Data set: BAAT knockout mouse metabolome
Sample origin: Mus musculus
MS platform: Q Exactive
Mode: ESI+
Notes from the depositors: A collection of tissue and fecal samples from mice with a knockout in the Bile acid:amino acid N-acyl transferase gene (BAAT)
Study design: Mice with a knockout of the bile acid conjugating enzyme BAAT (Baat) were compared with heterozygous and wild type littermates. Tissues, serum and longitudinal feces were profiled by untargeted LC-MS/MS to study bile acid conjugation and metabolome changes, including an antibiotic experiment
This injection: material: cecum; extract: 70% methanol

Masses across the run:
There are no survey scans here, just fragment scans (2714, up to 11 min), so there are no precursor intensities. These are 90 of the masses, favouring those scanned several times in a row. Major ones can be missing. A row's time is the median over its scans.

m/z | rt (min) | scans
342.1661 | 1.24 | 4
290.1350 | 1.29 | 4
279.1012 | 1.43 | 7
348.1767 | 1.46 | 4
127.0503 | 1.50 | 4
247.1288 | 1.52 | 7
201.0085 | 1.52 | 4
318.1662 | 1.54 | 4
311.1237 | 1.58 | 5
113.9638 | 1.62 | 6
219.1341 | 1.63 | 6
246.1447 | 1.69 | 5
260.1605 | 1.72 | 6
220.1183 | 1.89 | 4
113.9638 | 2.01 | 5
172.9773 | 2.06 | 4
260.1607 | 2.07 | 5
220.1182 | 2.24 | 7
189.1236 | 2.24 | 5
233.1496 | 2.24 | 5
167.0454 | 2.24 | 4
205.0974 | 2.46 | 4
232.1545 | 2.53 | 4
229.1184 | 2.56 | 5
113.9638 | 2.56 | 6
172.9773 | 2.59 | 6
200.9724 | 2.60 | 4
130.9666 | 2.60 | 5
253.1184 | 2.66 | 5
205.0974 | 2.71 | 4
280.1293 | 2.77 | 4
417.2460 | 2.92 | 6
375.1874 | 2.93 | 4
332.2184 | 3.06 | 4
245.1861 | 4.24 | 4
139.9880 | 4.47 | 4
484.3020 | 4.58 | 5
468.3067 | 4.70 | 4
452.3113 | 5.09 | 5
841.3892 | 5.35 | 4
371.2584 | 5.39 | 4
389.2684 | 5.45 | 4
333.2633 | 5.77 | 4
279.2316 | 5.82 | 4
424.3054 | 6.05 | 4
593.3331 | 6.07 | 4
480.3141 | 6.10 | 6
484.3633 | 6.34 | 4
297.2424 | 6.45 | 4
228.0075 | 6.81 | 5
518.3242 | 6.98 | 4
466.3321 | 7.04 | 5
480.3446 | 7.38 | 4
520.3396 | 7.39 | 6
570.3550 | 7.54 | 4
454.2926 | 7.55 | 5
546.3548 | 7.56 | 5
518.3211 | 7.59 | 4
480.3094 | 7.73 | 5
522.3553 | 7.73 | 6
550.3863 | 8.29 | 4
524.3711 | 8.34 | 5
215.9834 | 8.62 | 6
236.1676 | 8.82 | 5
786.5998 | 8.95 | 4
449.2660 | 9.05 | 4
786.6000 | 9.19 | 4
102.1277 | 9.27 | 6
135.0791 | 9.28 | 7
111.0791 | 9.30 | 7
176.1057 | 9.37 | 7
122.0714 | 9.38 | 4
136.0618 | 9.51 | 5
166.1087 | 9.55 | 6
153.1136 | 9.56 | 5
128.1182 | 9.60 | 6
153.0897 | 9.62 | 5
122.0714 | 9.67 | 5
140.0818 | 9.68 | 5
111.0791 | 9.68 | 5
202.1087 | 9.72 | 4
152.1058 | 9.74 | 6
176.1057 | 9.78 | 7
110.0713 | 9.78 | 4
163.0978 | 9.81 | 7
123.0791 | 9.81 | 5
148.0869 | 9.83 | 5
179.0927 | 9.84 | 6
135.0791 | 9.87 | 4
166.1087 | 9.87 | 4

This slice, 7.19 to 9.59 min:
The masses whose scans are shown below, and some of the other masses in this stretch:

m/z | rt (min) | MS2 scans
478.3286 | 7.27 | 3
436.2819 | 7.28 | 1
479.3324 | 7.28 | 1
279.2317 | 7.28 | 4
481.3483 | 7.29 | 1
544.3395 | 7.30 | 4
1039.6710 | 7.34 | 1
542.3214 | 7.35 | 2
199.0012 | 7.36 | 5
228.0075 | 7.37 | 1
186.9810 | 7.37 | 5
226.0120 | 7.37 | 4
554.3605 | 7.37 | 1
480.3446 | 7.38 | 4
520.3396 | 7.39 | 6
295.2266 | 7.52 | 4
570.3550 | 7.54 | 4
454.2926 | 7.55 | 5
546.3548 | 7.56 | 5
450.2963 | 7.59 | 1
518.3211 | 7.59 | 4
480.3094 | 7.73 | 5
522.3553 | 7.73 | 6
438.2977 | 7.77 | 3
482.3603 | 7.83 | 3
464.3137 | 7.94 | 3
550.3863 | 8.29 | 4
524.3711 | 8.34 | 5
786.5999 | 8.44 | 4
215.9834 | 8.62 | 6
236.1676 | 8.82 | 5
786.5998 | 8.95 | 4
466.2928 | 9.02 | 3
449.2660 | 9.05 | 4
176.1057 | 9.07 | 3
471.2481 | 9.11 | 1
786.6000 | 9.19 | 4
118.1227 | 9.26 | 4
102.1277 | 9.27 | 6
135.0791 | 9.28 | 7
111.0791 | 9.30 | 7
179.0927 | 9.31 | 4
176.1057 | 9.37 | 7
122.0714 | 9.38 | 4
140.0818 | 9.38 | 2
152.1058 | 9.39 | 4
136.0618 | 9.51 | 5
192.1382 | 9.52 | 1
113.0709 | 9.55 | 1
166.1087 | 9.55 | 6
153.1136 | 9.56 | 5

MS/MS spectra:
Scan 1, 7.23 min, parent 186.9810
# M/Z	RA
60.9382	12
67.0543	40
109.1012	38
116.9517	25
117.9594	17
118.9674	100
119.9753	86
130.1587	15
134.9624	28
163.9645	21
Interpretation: Reads as inorganic or metal-containing ion.

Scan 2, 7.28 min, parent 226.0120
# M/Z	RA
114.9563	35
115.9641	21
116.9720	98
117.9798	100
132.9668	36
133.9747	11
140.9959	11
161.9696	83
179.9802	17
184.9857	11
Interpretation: Reads as inorganic or metal-containing ion.

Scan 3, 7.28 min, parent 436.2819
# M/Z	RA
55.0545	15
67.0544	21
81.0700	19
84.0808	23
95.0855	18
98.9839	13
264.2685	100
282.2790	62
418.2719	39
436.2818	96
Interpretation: Likely the lipid LPE O-16:2 (C21H42NO6P, [M+H]+).
Assigned peaks:
- 55.0545 = C4H7+
- 67.0544 = C5H7+
- 81.0700 = C6H9+
- 84.0808 = C5H10N+
- 95.0855 = C7H11+
- 98.9839 = H4O4P+
- 264.2685 = C18H34N+
- 282.2790 = C18H36NO+
- 418.2719 = C21H41NO5P+ (loss of H2O)
- 436.2818 = precursor

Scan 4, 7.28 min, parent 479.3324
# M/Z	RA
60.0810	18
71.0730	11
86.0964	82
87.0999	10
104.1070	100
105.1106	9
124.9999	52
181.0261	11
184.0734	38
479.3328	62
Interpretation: A weak lead: LPC O-16:2, C24H48NO6P, [M+H]+. What was isolated is the M+1 isotope of that ion.

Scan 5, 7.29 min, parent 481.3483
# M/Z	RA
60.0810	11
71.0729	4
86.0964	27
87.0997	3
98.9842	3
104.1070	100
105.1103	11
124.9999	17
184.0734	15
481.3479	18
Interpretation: Ion formula C24H51NO6P+; adduct and structure open. What was isolated is the M+1 isotope of that ion.

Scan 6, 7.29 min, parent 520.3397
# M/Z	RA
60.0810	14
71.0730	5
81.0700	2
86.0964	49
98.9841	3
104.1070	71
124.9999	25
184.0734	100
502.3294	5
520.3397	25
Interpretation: Lipid: LPC 18:2 (C26H50NO7P, [M+H]+).
Assigned peaks:
- 60.0810 = C3H10N+
- 86.0964 = C5H12N+
- 104.1070 = C5H14NO+
- 124.9999 = C2H6O4P+
- 184.0734 = C5H15NO4P+
- 502.3294 = C26H49NO6P+ (loss of H2O)
- 520.3397 = precursor

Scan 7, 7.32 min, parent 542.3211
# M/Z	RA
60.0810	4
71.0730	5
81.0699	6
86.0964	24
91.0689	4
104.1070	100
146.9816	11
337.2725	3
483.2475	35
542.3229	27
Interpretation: Appears at about the same time as scan 6, and together they fit one molecule, C26H50NO7P, as [M+H]+ there and [M+Na]+ here. The ion is then C26H50NNaO7P+.
Assigned peaks:
- 81.0699 = C6H9+
- 86.0964 = C5H12N+
- 104.1070 = C5H14NO+
- 146.9816 = C2H5NaO4P+
- 483.2475 = C23H41NaO7P+ (loss of C3H9N)
- 542.3229 = precursor

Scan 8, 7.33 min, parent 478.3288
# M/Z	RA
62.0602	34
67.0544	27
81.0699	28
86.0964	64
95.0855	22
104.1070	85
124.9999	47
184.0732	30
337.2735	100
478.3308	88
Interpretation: A weak lead: LPC O-16:2, C24H48NO6P, [M+H]+.
Assigned peaks:
- 62.0602 = C2H8NO+
- 67.0544 = C5H7+
- 81.0699 = C6H9+
- 86.0964 = C5H12N+
- 95.0855 = C7H11+
- 104.1070 = C5H14NO+
- 124.9999 = C2H6O4P+
- 184.0732 = C5H15NO4P+
- 337.2735 = C21H37O3+
- 478.3308 = precursor

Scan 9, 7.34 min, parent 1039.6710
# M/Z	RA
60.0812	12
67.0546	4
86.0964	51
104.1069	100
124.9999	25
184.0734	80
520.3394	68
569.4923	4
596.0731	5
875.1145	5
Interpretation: Elutes with scan 6, and the two masses fit one molecule, C26H50NO7P, as [M+H]+ there and [2M+H]+ here. That would make the ion C52H101N2O14P2+.
Assigned peaks:
- 60.0812 = C3H10N+
- 67.0546 = C5H7+
- 86.0964 = C5H12N+
- 104.1069 = C5H14NO+
- 124.9999 = C2H6O4P+
- 184.0734 = C5H15NO4P+

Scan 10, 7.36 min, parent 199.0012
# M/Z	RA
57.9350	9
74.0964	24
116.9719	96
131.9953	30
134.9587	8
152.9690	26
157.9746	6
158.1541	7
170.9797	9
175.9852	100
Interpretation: Reads as inorganic or metal-containing ion.

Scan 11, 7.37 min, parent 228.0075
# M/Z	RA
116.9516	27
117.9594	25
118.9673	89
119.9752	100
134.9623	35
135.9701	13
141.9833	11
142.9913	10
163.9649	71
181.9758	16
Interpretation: Reads as inorganic or metal-containing ion.

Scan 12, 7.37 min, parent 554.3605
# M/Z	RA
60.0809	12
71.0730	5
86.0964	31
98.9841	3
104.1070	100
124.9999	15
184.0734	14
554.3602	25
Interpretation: Tentative composition C30H53NO6P+. Likely class: Glycerophospholipids.
Assigned peaks:
- 60.0809 = C3H10N+
- 86.0964 = C5H12N+
- 104.1070 = C5H14NO+
- 124.9999 = C2H6O4P+
- 184.0734 = C5H15NO4P+
- 554.3602 = precursor

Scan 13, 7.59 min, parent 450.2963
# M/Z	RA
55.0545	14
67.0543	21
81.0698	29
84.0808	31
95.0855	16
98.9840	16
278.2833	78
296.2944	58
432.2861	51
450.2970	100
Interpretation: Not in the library, but it fragments like LPE O-18:2 offset by -14.0157 = -CH2. So [M+H]+ of C22H44NO6P. The link is tentative.
Assigned peaks:
- 67.0543 = C5H7+
- 81.0698 = C6H9+
- 84.0808 = C5H10N+
- 95.0855 = C7H11+
- 98.9840 = H4O4P+
- 278.2833 = C19H36N+
- 296.2944 = C19H38NO+
- 450.2970 = precursor

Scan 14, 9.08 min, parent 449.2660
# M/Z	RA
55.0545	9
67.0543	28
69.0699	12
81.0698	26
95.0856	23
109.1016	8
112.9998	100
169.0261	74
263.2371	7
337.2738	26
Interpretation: Tentatively CCCCCC=CCC=CCCCCCCCC(=O)OCC(O)COP(=O)(O)OC or a related isomer (C22H41O7P, [M+H]+). Likely class: Glycerophospholipids.
Assigned peaks:
- 55.0545 = C4H7+
- 67.0543 = C5H7+
- 69.0699 = C5H9+
- 81.0698 = C6H9+
- 95.0856 = C7H11+
- 109.1016 = C8H13+
- 112.9998 = CH6O4P+
- 169.0261 = C4H10O5P+
- 263.2371 = C18H31O+
- 337.2738 = C21H37O3+

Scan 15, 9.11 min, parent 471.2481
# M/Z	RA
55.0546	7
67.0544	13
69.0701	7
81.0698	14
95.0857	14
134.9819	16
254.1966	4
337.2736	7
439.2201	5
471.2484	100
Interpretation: Appears at about the same time as scan 14, and the two masses fit one molecule, C22H41O7P, as [M+H]+ there and [M+Na]+ here. So this ion is probably C22H41NaO7P+.
Assigned peaks:
- 55.0546 = C4H7+
- 67.0544 = C5H7+
- 69.0701 = C5H9+
- 81.0698 = C6H9+
- 95.0857 = C7H11+
- 134.9819 = CH5NaO4P+
- 337.2736 = C21H37O3+
- 471.2484 = precursor
Possible structures for C22H41O7P [M+Na]+ (probability):
- CCCCCC=CCC=CCCCCCCCC(=O)OCC(O)COP(=O)(O)OC: 0.56
- CCCCCC=CCC=CCCCCCCCC(=O)OC(CO)COP(=O)(O)OC (in silico): 0.04
- none of these: 0.40

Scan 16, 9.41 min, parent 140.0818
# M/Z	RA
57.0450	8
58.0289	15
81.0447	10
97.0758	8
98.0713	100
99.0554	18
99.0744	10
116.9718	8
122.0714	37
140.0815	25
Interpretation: Ion formula C6H10N3O+; adduct and structure open.
Assigned peaks:
- 57.0450 = C2H5N2+ (loss of C4H5NO)
- 58.0289 = C2H4NO+ (loss of C4H6N2)
- 81.0447 = C4H5N2+ (loss of C2H5NO)
- 97.0758 = C5H9N2+ (loss of HNCO)
- 98.0713 = C4H8N3+ (loss of C2H2O)
- 99.0554 = C4H7N2O+ (loss of C2H3N)
- 122.0714 = C6H8N3+ (loss of H2O)
- 140.0815 = precursor

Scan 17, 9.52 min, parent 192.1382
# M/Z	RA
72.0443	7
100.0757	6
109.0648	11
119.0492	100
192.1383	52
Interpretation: Ion formula C12H18NO+; adduct and structure open.
Assigned peaks:
- 72.0443 = C3H6NO+
- 100.0757 = C5H10NO+ (loss of C7H8)
- 109.0648 = C7H9O+ (loss of C5H9N)
- 119.0492 = C8H7O+ (loss of C4H11N)
- 192.1383 = precursor

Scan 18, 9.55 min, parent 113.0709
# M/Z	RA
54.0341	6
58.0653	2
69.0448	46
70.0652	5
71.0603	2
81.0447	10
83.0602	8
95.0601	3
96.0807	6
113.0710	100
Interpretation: Likely formula C5H8N2O ([M+H]+, ion C5H9N2O+).
Assigned peaks:
- 54.0341 = C3H4N+ (loss of C2H5NO)
- 58.0653 = C3H8N+ (loss of C2HNO)
- 69.0448 = C3H5N2+ (loss of C2H4O)
- 70.0652 = C4H8N+ (loss of HNCO)
- 71.0603 = C3H7N2+ (loss of C2H2O)
- 81.0447 = C4H5N2+ (loss of CH4O)
- 83.0602 = C4H7N2+ (loss of CH2O)
- 95.0601 = C5H7N2+ (loss of H2O)
- 113.0710 = precursor
Possible structures for C5H8N2O [M+H]+ (probability):
- 1-(methoxymethyl)imidazole, COCn1ccnc1: 0.23
- 2-methoxy-1,2-dihydropyrazine, COC1C=NC=CN1: 0.04
- none of these: 0.73

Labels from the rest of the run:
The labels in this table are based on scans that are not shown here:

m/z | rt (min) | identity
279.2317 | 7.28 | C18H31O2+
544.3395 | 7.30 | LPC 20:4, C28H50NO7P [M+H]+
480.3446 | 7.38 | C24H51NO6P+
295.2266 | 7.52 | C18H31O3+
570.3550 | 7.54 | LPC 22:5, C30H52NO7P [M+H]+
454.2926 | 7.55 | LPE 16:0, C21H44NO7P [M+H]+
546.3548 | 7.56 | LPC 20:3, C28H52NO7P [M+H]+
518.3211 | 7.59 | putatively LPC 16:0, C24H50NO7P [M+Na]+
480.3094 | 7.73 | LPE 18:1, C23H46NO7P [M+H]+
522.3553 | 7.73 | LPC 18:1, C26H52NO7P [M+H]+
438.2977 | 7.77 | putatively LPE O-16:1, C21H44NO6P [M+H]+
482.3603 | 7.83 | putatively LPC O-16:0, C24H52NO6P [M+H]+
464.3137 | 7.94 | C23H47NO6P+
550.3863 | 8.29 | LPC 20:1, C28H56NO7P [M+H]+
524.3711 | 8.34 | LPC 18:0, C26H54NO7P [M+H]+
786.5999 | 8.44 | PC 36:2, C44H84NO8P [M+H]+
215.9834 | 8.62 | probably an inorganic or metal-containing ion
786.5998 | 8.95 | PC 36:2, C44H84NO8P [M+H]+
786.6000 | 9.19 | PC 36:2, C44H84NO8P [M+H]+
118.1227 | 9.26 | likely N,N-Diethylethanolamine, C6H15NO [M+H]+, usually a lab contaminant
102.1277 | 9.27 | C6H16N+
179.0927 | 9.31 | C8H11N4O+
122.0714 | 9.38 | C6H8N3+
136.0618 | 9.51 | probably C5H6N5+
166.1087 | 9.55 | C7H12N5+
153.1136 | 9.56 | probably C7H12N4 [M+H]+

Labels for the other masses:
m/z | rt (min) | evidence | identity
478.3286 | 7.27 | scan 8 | tentatively LPC O-16:2, C24H48NO6P [M+H]+
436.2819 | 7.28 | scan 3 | likely LPE O-16:2, C21H42NO6P [M+H]+
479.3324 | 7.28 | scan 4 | perhaps an isotope peak of C24H49NO6P+
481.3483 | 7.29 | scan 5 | perhaps an isotope peak of C24H51NO6P+
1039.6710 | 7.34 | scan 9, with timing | probably [2M+H]+ of the molecule that gives 520.3396 (LPC 18:2)
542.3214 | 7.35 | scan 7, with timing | probably [M+Na]+ of the molecule that gives 520.3396 (LPC 18:2)
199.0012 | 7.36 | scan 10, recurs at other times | probably an inorganic or metal-containing ion (perhaps background, or a peak's tail)
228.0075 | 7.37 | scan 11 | probably an inorganic or metal-containing ion
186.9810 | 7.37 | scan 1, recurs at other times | probably an inorganic or metal-containing ion (perhaps background, or a peak's tail)
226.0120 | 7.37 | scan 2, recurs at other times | probably an inorganic or metal-containing ion (perhaps background, or a peak's tail)
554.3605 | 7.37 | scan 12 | tentatively C30H53NO6P+
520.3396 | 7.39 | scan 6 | LPC 18:2, C26H50NO7P [M+H]+
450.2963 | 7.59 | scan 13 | probably C22H44NO6P [M+H]+
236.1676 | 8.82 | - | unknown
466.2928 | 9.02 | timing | probably [M+NH4]+ of the molecule that gives 449.2660 (tentatively CCCCCC=CCC=CCCCCCCCC(=O)OCC(O)COP(=O)(O)OC or an isomer)
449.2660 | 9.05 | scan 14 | tentatively CCCCCC=CCC=CCCCCCCCC(=O)OCC(O)COP(=O)(O)OC or an isomer, C22H41O7P [M+H]+
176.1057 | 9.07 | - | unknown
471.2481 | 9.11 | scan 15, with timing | probably [M+Na]+ of the molecule that gives 449.2660 (tentatively CCCCCC=CCC=CCCCCCCCC(=O)OCC(O)COP(=O)(O)OC or an isomer)
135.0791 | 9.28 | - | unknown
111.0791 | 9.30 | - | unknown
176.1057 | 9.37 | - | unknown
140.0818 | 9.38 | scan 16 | C6H10N3O+
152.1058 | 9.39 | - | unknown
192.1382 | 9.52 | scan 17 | C12H18NO+
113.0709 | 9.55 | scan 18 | probably C5H8N2O [M+H]+

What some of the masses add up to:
- At 7.39 min, 3 masses probably come from one molecule, LPC 18:2 (C26H50NO7P): 520.3396 [M+H]+, 542.3214 [M+Na]+ and 1039.6710 [2M+H]+.
- At 9.05 min, 3 masses probably come from one molecule, tentatively CCCCCC=CCC=CCCCCCCCC(=O)OCC(O)COP(=O)(O)OC or an isomer (C22H41O7P): 449.2660 [M+H]+, 471.2481 [M+Na]+ and 466.2928 [M+NH4]+.